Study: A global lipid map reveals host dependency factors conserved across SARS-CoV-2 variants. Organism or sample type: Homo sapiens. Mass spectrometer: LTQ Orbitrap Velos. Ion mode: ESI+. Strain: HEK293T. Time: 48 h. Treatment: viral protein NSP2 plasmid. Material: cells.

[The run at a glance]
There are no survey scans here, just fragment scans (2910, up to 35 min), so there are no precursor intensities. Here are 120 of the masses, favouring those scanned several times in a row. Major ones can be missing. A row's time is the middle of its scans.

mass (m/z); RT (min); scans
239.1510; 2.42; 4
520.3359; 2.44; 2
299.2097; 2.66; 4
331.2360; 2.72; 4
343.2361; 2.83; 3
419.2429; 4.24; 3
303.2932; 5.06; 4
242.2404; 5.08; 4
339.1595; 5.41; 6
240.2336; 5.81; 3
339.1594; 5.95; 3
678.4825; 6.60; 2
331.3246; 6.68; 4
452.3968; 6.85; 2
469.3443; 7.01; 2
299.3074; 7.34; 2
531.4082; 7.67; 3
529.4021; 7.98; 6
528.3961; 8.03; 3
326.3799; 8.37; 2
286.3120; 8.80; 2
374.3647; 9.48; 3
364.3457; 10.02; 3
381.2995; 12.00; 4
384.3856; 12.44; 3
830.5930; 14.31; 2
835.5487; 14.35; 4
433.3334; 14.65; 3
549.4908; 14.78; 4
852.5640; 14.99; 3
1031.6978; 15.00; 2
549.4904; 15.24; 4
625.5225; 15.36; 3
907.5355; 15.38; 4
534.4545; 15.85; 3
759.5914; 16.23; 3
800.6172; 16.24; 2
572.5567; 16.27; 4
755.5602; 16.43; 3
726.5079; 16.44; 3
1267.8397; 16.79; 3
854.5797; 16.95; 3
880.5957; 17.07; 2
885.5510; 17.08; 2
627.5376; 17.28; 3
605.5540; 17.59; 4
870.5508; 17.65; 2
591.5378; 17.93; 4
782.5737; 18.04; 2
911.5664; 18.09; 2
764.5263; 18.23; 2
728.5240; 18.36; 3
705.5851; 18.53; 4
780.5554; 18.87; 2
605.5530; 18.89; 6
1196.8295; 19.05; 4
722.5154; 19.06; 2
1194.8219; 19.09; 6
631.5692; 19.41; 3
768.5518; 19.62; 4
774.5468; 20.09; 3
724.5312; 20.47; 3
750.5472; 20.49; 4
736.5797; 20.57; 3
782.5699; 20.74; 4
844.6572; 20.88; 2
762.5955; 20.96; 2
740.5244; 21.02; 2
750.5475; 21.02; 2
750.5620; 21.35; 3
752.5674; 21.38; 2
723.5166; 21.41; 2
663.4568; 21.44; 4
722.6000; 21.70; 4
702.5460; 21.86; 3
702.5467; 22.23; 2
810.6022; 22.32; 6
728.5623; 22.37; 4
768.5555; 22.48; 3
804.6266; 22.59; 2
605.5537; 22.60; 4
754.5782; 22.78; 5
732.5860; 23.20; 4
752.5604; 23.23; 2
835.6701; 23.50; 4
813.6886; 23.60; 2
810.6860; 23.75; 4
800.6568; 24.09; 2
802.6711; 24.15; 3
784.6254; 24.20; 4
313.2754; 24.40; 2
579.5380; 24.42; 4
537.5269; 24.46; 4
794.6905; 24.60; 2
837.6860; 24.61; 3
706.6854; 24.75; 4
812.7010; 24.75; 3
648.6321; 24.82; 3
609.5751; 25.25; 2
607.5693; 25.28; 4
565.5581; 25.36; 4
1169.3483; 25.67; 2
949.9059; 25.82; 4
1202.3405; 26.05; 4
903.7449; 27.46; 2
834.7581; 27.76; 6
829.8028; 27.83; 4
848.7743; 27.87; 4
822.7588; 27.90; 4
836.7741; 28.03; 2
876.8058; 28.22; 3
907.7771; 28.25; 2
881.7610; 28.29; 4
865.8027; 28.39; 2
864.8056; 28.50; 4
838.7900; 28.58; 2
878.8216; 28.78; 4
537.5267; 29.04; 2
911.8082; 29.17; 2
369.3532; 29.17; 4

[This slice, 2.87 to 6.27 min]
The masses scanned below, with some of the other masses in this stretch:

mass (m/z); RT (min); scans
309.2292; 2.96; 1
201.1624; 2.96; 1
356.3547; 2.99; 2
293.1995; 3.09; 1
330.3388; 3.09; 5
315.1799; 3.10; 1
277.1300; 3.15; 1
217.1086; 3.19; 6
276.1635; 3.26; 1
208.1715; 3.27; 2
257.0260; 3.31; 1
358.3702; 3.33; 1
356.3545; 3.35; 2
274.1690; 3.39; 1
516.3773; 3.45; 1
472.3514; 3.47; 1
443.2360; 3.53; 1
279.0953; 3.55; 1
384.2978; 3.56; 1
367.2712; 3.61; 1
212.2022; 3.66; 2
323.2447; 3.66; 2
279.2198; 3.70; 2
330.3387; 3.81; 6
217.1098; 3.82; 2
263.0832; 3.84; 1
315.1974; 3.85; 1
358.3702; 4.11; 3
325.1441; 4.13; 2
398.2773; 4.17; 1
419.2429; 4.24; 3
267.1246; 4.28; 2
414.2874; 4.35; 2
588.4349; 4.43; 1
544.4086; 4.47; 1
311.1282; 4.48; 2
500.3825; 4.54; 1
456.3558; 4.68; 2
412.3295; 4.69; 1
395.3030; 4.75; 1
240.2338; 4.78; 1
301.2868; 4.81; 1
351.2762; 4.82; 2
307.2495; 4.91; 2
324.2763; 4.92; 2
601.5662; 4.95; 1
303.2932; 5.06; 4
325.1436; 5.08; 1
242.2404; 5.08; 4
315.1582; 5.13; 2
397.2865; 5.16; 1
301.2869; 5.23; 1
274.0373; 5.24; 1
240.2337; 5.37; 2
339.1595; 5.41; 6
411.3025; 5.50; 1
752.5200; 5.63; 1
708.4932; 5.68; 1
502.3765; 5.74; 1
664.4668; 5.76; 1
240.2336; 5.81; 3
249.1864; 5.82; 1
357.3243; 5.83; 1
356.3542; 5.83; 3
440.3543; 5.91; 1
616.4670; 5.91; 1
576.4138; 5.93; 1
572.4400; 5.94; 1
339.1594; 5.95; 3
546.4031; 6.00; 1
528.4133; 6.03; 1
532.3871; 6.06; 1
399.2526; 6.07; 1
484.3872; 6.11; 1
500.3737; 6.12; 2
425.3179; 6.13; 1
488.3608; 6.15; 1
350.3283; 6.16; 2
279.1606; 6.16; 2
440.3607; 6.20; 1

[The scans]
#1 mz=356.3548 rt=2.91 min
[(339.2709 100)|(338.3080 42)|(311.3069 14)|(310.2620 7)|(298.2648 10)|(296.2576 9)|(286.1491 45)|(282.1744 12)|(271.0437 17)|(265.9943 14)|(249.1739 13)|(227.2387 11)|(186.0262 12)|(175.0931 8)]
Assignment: Tentative composition C22H46NO2+. A better scan would help confirm this. Much of the strong signal is not assigned to this ion.

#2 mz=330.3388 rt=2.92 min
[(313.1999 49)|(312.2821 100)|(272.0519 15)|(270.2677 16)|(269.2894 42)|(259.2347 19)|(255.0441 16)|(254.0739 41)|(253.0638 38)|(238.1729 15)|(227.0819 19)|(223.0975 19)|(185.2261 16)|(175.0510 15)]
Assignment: Tentative composition C20H44NO2+. Much of the strong signal is not assigned to this ion.

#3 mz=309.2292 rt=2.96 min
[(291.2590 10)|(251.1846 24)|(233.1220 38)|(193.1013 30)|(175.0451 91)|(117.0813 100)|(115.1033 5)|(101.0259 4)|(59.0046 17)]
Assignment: Tentative composition C15H33O6+. A better scan would help confirm this. Much of the strong signal is not assigned to this ion.

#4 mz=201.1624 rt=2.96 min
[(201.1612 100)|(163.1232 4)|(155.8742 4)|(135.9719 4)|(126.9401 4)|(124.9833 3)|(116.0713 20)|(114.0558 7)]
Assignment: Low-mass fragments fit 116.0713 C5H10NO2+, 114.0558 C5H8NO2+.

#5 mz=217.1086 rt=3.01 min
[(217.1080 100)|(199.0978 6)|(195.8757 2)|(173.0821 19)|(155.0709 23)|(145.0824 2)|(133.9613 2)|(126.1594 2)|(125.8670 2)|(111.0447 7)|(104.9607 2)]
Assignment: Tentative composition C10H17O5+. A better scan would help confirm this.
Peak assignments:
- m/z 111.0447 C6H7O2+
- m/z 155.0709 C8H11O3+ (loss of C2H6O2)
- m/z 173.0821 C8H13O4+ (loss of C2H4O)
- m/z 199.0978 C10H15O4+ (loss of H2O)
- m/z 217.1080 C10H17O5+ precursor
Ranked candidates:
- Lactone G (AA-DEG), O=C1CCCCC(=O)OCCOCCO1 as [M+H]+ (0.30)
- bis(2-hydroxyethyl) hexanedioate, O=C(CCCCC(=O)OCCO)OCCO as [M+H-H2O]+ (0.03)
- 6-[2-(2-hydroxyethoxy)ethoxy]-6-oxohexanoic acid, O=C(O)CCCCC(=O)OCCOCCO as [M+H-H2O]+ (0.03)
- something else (0.64)

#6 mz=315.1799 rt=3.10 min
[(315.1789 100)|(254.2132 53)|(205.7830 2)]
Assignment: Tentative composition C14H28NaO6+. Another ion of the same compound would help confirm this.

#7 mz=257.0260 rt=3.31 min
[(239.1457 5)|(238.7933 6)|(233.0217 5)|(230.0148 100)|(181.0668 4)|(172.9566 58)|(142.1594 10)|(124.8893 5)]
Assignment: Tentative composition C11H11Cl2N2O+. A better scan would help confirm this.
Peak assignments:
- m/z 172.9566 C7H3Cl2O+ (loss of C4H8N2)
- m/z 230.0148 C10H10Cl2NO+ (loss of HCN)

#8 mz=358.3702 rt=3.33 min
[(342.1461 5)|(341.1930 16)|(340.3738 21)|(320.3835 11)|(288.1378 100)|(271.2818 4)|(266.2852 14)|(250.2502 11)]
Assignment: Tentative composition C22H48NO2+. Much of the strong signal is not assigned to this ion.

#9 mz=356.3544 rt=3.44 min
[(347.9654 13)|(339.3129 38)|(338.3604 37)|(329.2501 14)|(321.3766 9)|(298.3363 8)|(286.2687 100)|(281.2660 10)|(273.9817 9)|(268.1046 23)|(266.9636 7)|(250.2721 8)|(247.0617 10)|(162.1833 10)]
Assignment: Tentative composition C22H46NO2+. Much of the strong signal is not assigned to this ion.

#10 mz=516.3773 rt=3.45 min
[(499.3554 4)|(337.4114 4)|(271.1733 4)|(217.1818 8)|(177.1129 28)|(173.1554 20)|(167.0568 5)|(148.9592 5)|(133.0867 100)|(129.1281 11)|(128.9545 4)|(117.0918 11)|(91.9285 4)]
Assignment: [M+NH4]+ of C24H50O10; best candidate, uncertain: CCCCCCOCCOCCOCCOCCOCCOCCOCCOCCOCCO. Class: Organooxygen compounds.
Peak assignments:
- m/z 117.0918 C6H13O2+
- m/z 129.1281 C8H17O+
- m/z 133.0867 C6H13O3+
- m/z 167.0568 C5H11O6+
- m/z 173.1554 C10H21O2+
- m/z 177.1129 C8H17O4+
- m/z 217.1818 C12H25O3+
Ranked candidates for C24H50O10 [M+NH4]+:
- CCCCCCOCCOCCOCCOCCOCCOCCOCCOCCOCCO (0.61)
- CCC(C)CCOCCOCCOCCOCCOCCOCCOCCOCCOCCO (in silico) (0.03)
- something else (0.36)

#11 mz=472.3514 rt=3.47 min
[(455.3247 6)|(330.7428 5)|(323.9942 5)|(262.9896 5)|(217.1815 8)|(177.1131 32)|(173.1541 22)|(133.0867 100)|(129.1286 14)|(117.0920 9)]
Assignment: [M+NH4]+ of C22H46O9; best candidate, uncertain: CCCCCCOCCOCCOCCOCCOCCOCCOCCOCCO. Class: Organooxygen compounds.
Peak assignments:
- m/z 117.0920 C6H13O2+
- m/z 129.1286 C8H17O+
- m/z 133.0867 C6H13O3+
- m/z 173.1541 C10H21O2+
- m/z 177.1131 C8H17O4+
- m/z 217.1815 C12H25O3+
- m/z 455.3247 C22H47O9+ (loss of NH3)
Ranked candidates for C22H46O9 [M+NH4]+:
- CCCCCCOCCOCCOCCOCCOCCOCCOCCOCCO (0.65)
- CCC(C)CCOCCOCCOCCOCCOCCOCCOCCOCCO (0.08)
- something else (0.27)

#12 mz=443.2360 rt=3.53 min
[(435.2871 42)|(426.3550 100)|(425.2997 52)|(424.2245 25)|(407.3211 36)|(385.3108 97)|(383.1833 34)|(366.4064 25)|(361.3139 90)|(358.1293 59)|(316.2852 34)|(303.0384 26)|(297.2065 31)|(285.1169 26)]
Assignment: Tentative composition C28H31N2O3+. A better scan would help confirm this. Much of the strong signal is not assigned to this ion.

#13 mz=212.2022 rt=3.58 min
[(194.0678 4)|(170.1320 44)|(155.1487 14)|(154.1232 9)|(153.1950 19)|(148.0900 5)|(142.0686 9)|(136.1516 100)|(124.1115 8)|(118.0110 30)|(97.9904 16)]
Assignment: Tentative composition C13H26NO+. A better scan would help confirm this. Much of the strong signal is not assigned to this ion.

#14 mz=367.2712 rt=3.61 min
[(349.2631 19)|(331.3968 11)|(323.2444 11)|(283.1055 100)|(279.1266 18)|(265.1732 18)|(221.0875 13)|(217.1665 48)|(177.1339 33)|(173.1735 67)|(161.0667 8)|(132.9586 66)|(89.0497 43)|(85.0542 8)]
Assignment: The ion is C18H39O7+. A better scan would help confirm this. Much of the strong signal is not assigned to this ion.

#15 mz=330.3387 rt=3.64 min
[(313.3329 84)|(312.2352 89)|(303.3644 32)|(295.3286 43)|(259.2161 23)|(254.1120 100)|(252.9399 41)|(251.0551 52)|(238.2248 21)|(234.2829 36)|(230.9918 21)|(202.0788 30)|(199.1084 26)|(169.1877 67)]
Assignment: Tentative composition C20H44NO2+. Much of the strong signal is not assigned to this ion.

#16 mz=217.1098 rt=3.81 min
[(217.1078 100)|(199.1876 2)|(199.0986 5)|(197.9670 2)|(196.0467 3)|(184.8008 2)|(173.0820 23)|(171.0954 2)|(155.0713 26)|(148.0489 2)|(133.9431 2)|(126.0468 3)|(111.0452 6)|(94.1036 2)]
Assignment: Mass differences fit H2O to 199.0986, C3H9NO2 to 126.0468. Low-mass fragments fit 173.0820 C8H13O4+, 155.0713 C8H11O3+, 111.0452 C6H7O2+.

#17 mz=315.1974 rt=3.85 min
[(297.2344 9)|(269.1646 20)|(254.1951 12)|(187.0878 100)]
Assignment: The ion is C20H27O3+. A better scan would help confirm this. Much of the strong signal is not assigned to this ion.

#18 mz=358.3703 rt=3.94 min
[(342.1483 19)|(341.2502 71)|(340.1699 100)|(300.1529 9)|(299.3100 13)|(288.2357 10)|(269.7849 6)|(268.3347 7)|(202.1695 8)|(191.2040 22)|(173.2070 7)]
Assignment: Tentative composition C22H48NO2+. A better scan would help confirm this. Much of the strong signal is not assigned to this ion.

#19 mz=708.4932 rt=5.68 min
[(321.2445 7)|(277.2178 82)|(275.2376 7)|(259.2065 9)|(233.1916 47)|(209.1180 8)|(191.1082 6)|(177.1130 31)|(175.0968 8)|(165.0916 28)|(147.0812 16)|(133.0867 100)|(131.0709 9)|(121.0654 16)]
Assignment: Likely formula C36H66O12 ([M+NH4]+, ion C36H70NO12+).
Peak assignments:
- m/z 121.0654 C8H9O+
- m/z 131.0709 C6H11O3+
- m/z 133.0867 C6H13O3+
- m/z 147.0812 C10H11O+
- m/z 165.0916 C10H13O2+
- m/z 175.0968 C8H15O4+
- m/z 177.1130 C8H17O4+
- m/z 191.1082 C12H15O2+
- m/z 209.1180 C12H17O3+
- m/z 233.1916 C16H25O+
- m/z 259.2065 C18H27O+
- m/z 275.2376 C19H31O+
- m/z 277.2178 C18H29O2+
- m/z 321.2445 C20H33O3+
Ranked candidates for C36H66O12 [M+NH4]+:
- Octoxynol-11, CC(C)(C)CC(C)(C)c1ccc(OCCOCCOCCOCCOCCOCCOCCOCCOCCOCCOCCO)cc1 (0.44)
- CCCCCCCCc1ccc(OCCOCCOCCOCCOCCOCCOCCOCCOCCOCCOCCO)cc1 (0.20)
- something else (0.36)

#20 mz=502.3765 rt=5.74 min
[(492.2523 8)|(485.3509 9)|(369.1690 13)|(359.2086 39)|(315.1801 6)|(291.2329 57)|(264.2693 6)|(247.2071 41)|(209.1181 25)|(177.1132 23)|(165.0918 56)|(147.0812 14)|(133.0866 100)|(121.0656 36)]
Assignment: [M+NH4]+ of C27H48O7; a weak lead is CCCCCCCCCc1ccc(OCCOCCOCCOCCOCCOCCO)cc1 or something close to it. Class: Benzene and substituted derivatives.
Peak assignments:
- m/z 121.0656 C8H9O+
- m/z 147.0812 C10H11O+
- m/z 165.0918 C10H13O2+
- m/z 209.1181 C12H17O3+
- m/z 247.2071 C17H27O+
- m/z 264.2693 C18H34N+
- m/z 359.2086 C18H31O7+
- m/z 485.3509 C27H49O7+ (loss of NH3)
Ranked candidates for C27H48O7 [M+NH4]+:
- CCCCCCCCCc1ccc(OCCOCCOCCOCCOCCOCCO)cc1 (0.37)
- CCCCCCC(C)(C)c1ccc(OCCOCCOCCOCCOCCOCCO)cc1 (0.29)
- CCC(C)CCC(CC)c1ccc(OCCOCCOCCOCCOCCOCCO)cc1 (0.04)
- something else (0.30)

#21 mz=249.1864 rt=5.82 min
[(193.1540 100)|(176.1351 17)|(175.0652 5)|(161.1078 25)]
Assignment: The ion is C16H25O2+. A better scan would help confirm this. Much of the strong signal is not assigned to this ion.

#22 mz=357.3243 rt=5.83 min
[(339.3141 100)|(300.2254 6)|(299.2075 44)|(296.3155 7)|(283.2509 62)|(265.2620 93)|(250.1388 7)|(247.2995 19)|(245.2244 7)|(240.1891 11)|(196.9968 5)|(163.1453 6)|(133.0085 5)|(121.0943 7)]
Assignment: Mass differences fit H2O to 339.3141. Low-mass fragments fit 163.1453 C7H19N2O2+.

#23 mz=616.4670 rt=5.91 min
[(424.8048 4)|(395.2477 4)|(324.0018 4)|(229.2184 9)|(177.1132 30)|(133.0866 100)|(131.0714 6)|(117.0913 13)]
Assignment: [M+NH4]+ of C30H62O11; a weak lead is CCCCCCCCCCOCCOCCOCCOCCOCCOCCOCCOCCOCCOCCO or something close to it. Class: Organooxygen compounds.
Peak assignments:
- m/z 117.0913 C6H13O2+
- m/z 131.0714 C6H11O3+
- m/z 133.0866 C6H13O3+
- m/z 177.1132 C8H17O4+
- m/z 229.2184 C14H29O2+

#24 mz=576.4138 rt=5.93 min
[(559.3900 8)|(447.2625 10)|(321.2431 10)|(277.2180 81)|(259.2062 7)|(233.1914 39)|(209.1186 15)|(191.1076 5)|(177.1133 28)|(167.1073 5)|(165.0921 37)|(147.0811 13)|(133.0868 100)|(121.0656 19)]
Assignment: [M+NH4]+ of C30H54O9; best candidate, uncertain: Anapoe-X-114, CC(C)(C)CC(C)(C)c1ccc(OCCOCCOCCOCCOCCOCCOCCOCCO)cc1. Class: Benzene and substituted derivatives.
Peak assignments:
- m/z 121.0656 C8H9O+
- m/z 133.0868 C6H13O3+
- m/z 147.0811 C10H11O+
- m/z 165.0921 C10H13O2+
- m/z 167.1073 C10H15O2+
- m/z 177.1133 C8H17O4+
- m/z 191.1076 C12H15O2+
- m/z 209.1186 C12H17O3+
- m/z 233.1914 C16H25O+
- m/z 259.2062 C18H27O+
- m/z 277.2180 C18H29O2+
- m/z 447.2625 C22H39O9+
Ranked candidates for C30H54O9 [M+NH4]+:
- Anapoe-X-114, CC(C)(C)CC(C)(C)c1ccc(OCCOCCOCCOCCOCCOCCOCCOCCO)cc1 (0.61)
- something else (0.39)

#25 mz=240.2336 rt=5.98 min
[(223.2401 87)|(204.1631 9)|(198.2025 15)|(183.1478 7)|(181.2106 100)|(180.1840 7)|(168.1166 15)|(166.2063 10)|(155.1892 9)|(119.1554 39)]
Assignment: Tentative composition C15H30NO+. A better scan would help confirm this. Much of the strong signal is not assigned to this ion.

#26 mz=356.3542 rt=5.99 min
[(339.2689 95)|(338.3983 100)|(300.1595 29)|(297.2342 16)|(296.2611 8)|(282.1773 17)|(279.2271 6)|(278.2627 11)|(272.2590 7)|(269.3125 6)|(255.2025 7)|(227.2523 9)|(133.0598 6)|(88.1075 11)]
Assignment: Tentative composition C22H46NO2+. Much of the strong signal is not assigned to this ion.

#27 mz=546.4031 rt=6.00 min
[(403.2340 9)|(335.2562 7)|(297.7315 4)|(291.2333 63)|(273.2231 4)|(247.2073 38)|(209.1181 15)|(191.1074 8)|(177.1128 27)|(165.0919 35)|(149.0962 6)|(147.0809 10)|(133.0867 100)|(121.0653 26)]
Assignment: [M+NH4]+ of C29H52O8; a weak lead is CCCCCCCCCc1ccc(OCCOCCOCCOCCOCCOCCOCCO)cc1 or something close to it.
Peak assignments:
- m/z 121.0653 C8H9O+
- m/z 147.0809 C10H11O+
- m/z 149.0962 C10H13O+
- m/z 165.0919 C10H13O2+
- m/z 191.1074 C12H15O2+
- m/z 209.1181 C12H17O3+
- m/z 247.2073 C17H27O+
- m/z 273.2231 C19H29O+
- m/z 291.2333 C19H31O2+
- m/z 403.2340 C20H35O8+
Ranked candidates for C29H52O8 [M+NH4]+:
- CCCCCCCCCc1ccc(OCCOCCOCCOCCOCCOCCOCCO)cc1 (0.21)
- CCCCCCC(C)(C)c1ccc(OCCOCCOCCOCCOCCOCCOCCO)cc1 (0.17)
- something else (0.62)

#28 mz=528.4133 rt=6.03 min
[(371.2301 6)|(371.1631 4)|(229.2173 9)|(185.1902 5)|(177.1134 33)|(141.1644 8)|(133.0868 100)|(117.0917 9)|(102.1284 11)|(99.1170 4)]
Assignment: [M+NH4]+ of C26H54O9; a weak lead is CCCCCCCCCCOCCOCCOCCOCCOCCOCCOCCOCCO or something close to it. Class: Organooxygen compounds.
Peak assignments:
- m/z 99.1170 C7H15+
- m/z 117.0917 C6H13O2+
- m/z 133.0868 C6H13O3+
- m/z 141.1644 C10H21+
- m/z 177.1134 C8H17O4+
- m/z 185.1902 C12H25O+
- m/z 229.2173 C14H29O2+
- m/z 371.2301 C16H35O9+

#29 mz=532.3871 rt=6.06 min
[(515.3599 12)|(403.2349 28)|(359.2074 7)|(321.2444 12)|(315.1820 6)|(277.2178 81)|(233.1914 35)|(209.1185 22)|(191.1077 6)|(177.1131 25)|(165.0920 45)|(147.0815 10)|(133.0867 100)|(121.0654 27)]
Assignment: Likely CC(C)(C)CC(C)(C)c1ccc(OCCOCCOCCOCCOCCOCCOCCO)cc1 (C28H50O8, [M+NH4]+). Class: Benzene and substituted derivatives.
Peak assignments:
- m/z 121.0654 C8H9O+
- m/z 147.0815 C10H11O+
- m/z 165.0920 C10H13O2+
- m/z 191.1077 C12H15O2+
- m/z 209.1185 C12H17O3+
- m/z 233.1914 C16H25O+ (*CCOc1ccc(C(C)(C)CC(C)(C)C)cc1)
- m/z 277.2178 C18H29O2+ (*CCOCCOc1ccc(C(C)(C)CC(C)(C)C)cc1)
- m/z 315.1820 C16H27O6+
- m/z 359.2074 C18H31O7+
- m/z 403.2349 C20H35O8+ (*c1ccc(OCCOCCOCCOCCOCCOCCOCCO)cc1)
- m/z 515.3599 C28H51O8+ (loss of NH3)
Ranked candidates for C28H50O8 [M+NH4]+:
- CC(C)(C)CC(C)(C)c1ccc(OCCOCCOCCOCCOCCOCCOCCO)cc1 (0.74)
- something else (0.26)

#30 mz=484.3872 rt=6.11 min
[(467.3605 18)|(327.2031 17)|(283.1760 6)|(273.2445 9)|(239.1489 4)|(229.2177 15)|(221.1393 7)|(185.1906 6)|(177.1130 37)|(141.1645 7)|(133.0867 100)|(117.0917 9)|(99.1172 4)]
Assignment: [M+NH4]+ of C24H50O8; a weak lead is CCCCCCCCCCOCCOCCOCCOCCOCCOCCOCCO or something close to it. Class: Organooxygen compounds.
Peak assignments:
- m/z 99.1172 C7H15+
- m/z 117.0917 C6H13O2+
- m/z 133.0867 C6H13O3+
- m/z 141.1645 C10H21+
- m/z 177.1130 C8H17O4+
- m/z 185.1906 C12H25O+
- m/z 221.1393 C10H21O5+
- m/z 229.2177 C14H29O2+
- m/z 283.1760 C12H27O7+
- m/z 327.2031 C14H31O8+
- m/z 467.3605 C24H51O8+ (loss of NH3)

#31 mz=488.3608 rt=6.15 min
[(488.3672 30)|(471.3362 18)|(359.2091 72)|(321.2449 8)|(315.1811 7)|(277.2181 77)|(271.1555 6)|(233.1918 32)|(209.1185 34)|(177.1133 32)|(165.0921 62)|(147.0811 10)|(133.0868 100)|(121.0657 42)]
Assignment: Likely CC(C)(C)CC(C)(C)c1ccc(OCCOCCOCCOCCOCCOCCO)cc1 (C26H46O7, [M+NH4]+). Class: Benzene and substituted derivatives.
Peak assignments:
- m/z 121.0657 C8H9O+
- m/z 147.0811 C10H11O+
- m/z 165.0921 C10H13O2+
- m/z 209.1185 C12H17O3+
- m/z 233.1918 C16H25O+ (*CCOc1ccc(C(C)(C)CC(C)(C)C)cc1)
- m/z 271.1555 C14H23O5+
- m/z 315.1811 C16H27O6+
- m/z 359.2091 C18H31O7+ (*c1ccc(OCCOCCOCCOCCOCCOCCO)cc1)
Ranked candidates for C26H46O7 [M+NH4]+:
- CC(C)(C)CC(C)(C)c1ccc(OCCOCCOCCOCCOCCOCCO)cc1 (0.73)
- something else (0.27)

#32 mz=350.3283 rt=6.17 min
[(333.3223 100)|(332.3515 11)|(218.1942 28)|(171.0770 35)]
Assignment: Tentative composition C19H44NO4+. Another ion of the same compound would help confirm this.

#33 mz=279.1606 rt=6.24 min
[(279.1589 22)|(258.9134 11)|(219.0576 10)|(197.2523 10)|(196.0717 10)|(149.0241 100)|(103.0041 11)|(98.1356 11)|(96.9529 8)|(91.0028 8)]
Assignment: Likely formula C16H22O4 ([M+H]+, ion C16H23O4+). Class: Benzene and substituted derivatives.
Peak assignments:
- m/z 91.0028 C2H3O4+
- m/z 103.0041 C3H3O4+
- m/z 149.0241 C8H5O3+
- m/z 279.1589 C16H23O4+ precursor
Ranked candidates for C16H22O4 [M+H]+:
- Octyl hydrogen phthalate, CCCCCCCCOC(=O)c1ccccc1C(=O)O (0.21)
- Diisobutyl phthalate, CC(C)COC(=O)c1ccccc1C(=O)OCC(C)C (0.06)
- Dibutyl phthalate, CCCCOC(=O)c1ccccc1C(=O)OCCCC (0.05)
- something else (0.68)

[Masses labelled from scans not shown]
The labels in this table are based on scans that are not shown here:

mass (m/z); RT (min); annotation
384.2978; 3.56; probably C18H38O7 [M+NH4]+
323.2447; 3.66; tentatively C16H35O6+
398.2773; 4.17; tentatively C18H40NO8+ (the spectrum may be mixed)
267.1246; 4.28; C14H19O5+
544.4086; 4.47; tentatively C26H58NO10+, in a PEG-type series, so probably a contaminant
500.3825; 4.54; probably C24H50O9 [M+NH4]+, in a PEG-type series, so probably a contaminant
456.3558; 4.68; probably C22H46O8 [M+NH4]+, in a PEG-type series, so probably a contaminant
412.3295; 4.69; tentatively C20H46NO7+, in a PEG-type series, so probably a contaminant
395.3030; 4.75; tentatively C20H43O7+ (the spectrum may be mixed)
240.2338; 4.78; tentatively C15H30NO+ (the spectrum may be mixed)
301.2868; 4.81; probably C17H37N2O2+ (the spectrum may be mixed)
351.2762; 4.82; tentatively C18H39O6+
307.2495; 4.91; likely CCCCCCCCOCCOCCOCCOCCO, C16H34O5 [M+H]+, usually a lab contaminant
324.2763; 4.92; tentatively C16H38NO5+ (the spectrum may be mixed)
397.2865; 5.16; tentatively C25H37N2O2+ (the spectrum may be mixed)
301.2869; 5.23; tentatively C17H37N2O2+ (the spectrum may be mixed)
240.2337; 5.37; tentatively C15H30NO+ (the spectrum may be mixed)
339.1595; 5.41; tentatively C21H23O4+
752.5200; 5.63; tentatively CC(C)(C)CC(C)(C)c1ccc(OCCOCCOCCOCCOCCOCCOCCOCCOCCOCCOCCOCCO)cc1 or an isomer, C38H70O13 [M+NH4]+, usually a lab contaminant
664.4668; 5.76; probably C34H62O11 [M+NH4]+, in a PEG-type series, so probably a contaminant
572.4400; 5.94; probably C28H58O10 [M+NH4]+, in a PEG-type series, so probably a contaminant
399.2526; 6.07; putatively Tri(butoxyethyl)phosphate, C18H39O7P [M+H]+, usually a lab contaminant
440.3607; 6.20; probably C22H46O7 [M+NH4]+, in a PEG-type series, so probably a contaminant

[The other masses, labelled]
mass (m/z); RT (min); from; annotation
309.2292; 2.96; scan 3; tentatively C15H33O6+ (the spectrum may be mixed)
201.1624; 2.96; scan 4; unassigned
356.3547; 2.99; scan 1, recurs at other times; tentatively C22H46NO2+ (the spectrum may be mixed) (perhaps background, or a peak's tail)
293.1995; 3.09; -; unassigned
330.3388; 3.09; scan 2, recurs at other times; tentatively C20H44NO2+ (the spectrum may be mixed) (perhaps background, or a peak's tail)
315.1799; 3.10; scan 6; tentatively C14H28NaO6+
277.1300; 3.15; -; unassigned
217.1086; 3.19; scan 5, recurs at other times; tentatively C10H17O5+ (perhaps background, or a peak's tail)
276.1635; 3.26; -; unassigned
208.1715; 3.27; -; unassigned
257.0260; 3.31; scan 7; tentatively C11H11Cl2N2O+
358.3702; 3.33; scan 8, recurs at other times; tentatively C22H48NO2+ (the spectrum may be mixed) (perhaps background, or a peak's tail)
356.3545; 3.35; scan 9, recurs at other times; tentatively C22H46NO2+ (the spectrum may be mixed) (perhaps background, or a peak's tail)
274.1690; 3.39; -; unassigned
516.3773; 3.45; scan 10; tentatively CCCCCCOCCOCCOCCOCCOCCOCCOCCOCCOCCO, C24H50O10 [M+NH4]+, usually a lab contaminant
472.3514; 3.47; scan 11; tentatively CCCCCCOCCOCCOCCOCCOCCOCCOCCOCCO, C22H46O9 [M+NH4]+, usually a lab contaminant
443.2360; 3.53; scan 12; tentatively C28H31N2O3+ (the spectrum may be mixed)
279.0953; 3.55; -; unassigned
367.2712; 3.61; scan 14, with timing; probably [M+H]+ of the molecule that gives 384.2978 (C18H38O7)
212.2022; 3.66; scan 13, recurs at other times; tentatively C13H26NO+ (the spectrum may be mixed) (perhaps background, or a peak's tail)
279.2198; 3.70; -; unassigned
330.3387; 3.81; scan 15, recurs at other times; tentatively C20H44NO2+ (the spectrum may be mixed) (perhaps background, or a peak's tail)
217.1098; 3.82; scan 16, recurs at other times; unassigned (perhaps background, or a peak's tail)
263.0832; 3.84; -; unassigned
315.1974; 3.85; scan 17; probably C20H27O3+ (the spectrum may be mixed)
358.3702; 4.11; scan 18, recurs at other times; tentatively C22H48NO2+ (the spectrum may be mixed) (perhaps background, or a peak's tail)
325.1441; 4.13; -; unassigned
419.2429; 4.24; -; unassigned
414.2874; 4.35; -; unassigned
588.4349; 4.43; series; probably an ethoxylated polymer, one of a series 44.026 Da apart in neutral mass
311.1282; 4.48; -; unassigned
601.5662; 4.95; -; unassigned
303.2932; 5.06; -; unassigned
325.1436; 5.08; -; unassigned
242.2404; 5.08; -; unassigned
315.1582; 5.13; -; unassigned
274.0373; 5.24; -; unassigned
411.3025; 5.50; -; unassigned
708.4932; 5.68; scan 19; probably C36H66O12 [M+NH4]+, in a PEG-type series, so probably a contaminant
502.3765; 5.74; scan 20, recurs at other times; tentatively CCCCCCCCCc1ccc(OCCOCCOCCOCCOCCOCCO)cc1 or an isomer, C27H48O7 [M+NH4]+, usually a lab contaminant (perhaps background, or a peak's tail)
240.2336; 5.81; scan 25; tentatively C15H30NO+ (the spectrum may be mixed)
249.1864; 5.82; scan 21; probably C16H25O2+ (the spectrum may be mixed)
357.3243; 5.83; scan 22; unassigned
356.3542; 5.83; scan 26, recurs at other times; tentatively C22H46NO2+ (the spectrum may be mixed) (perhaps background, or a peak's tail)
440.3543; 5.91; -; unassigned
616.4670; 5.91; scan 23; tentatively CCCCCCCCCCOCCOCCOCCOCCOCCOCCOCCOCCOCCOCCO or an isomer, C30H62O11 [M+NH4]+, usually a lab contaminant
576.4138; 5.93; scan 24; tentatively Anapoe-X-114, C30H54O9 [M+NH4]+, usually a lab contaminant
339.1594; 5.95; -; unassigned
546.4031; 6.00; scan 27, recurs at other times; tentatively CCCCCCCCCc1ccc(OCCOCCOCCOCCOCCOCCOCCO)cc1 or an isomer, C29H52O8 [M+NH4]+, usually a lab contaminant (perhaps background, or a peak's tail)
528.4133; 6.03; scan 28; tentatively CCCCCCCCCCOCCOCCOCCOCCOCCOCCOCCOCCO or an isomer, C26H54O9 [M+NH4]+, usually a lab contaminant
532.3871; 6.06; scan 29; likely CC(C)(C)CC(C)(C)c1ccc(OCCOCCOCCOCCOCCOCCOCCO)cc1, C28H50O8 [M+NH4]+, usually a lab contaminant
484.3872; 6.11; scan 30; tentatively CCCCCCCCCCOCCOCCOCCOCCOCCOCCOCCO or an isomer, C24H50O8 [M+NH4]+, usually a lab contaminant
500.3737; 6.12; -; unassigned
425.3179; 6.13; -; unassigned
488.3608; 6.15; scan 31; likely CC(C)(C)CC(C)(C)c1ccc(OCCOCCOCCOCCOCCOCCO)cc1, C26H46O7 [M+NH4]+, usually a lab contaminant
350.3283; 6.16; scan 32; tentatively C19H44NO4+
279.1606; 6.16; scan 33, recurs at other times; probably C16H22O4 [M+H]+ (perhaps background, or a peak's tail)

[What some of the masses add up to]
- At 3.56 min, 2 masses probably come from one molecule, C18H38O7: 384.2978 [M+NH4]+ and 367.2712 [M+H]+.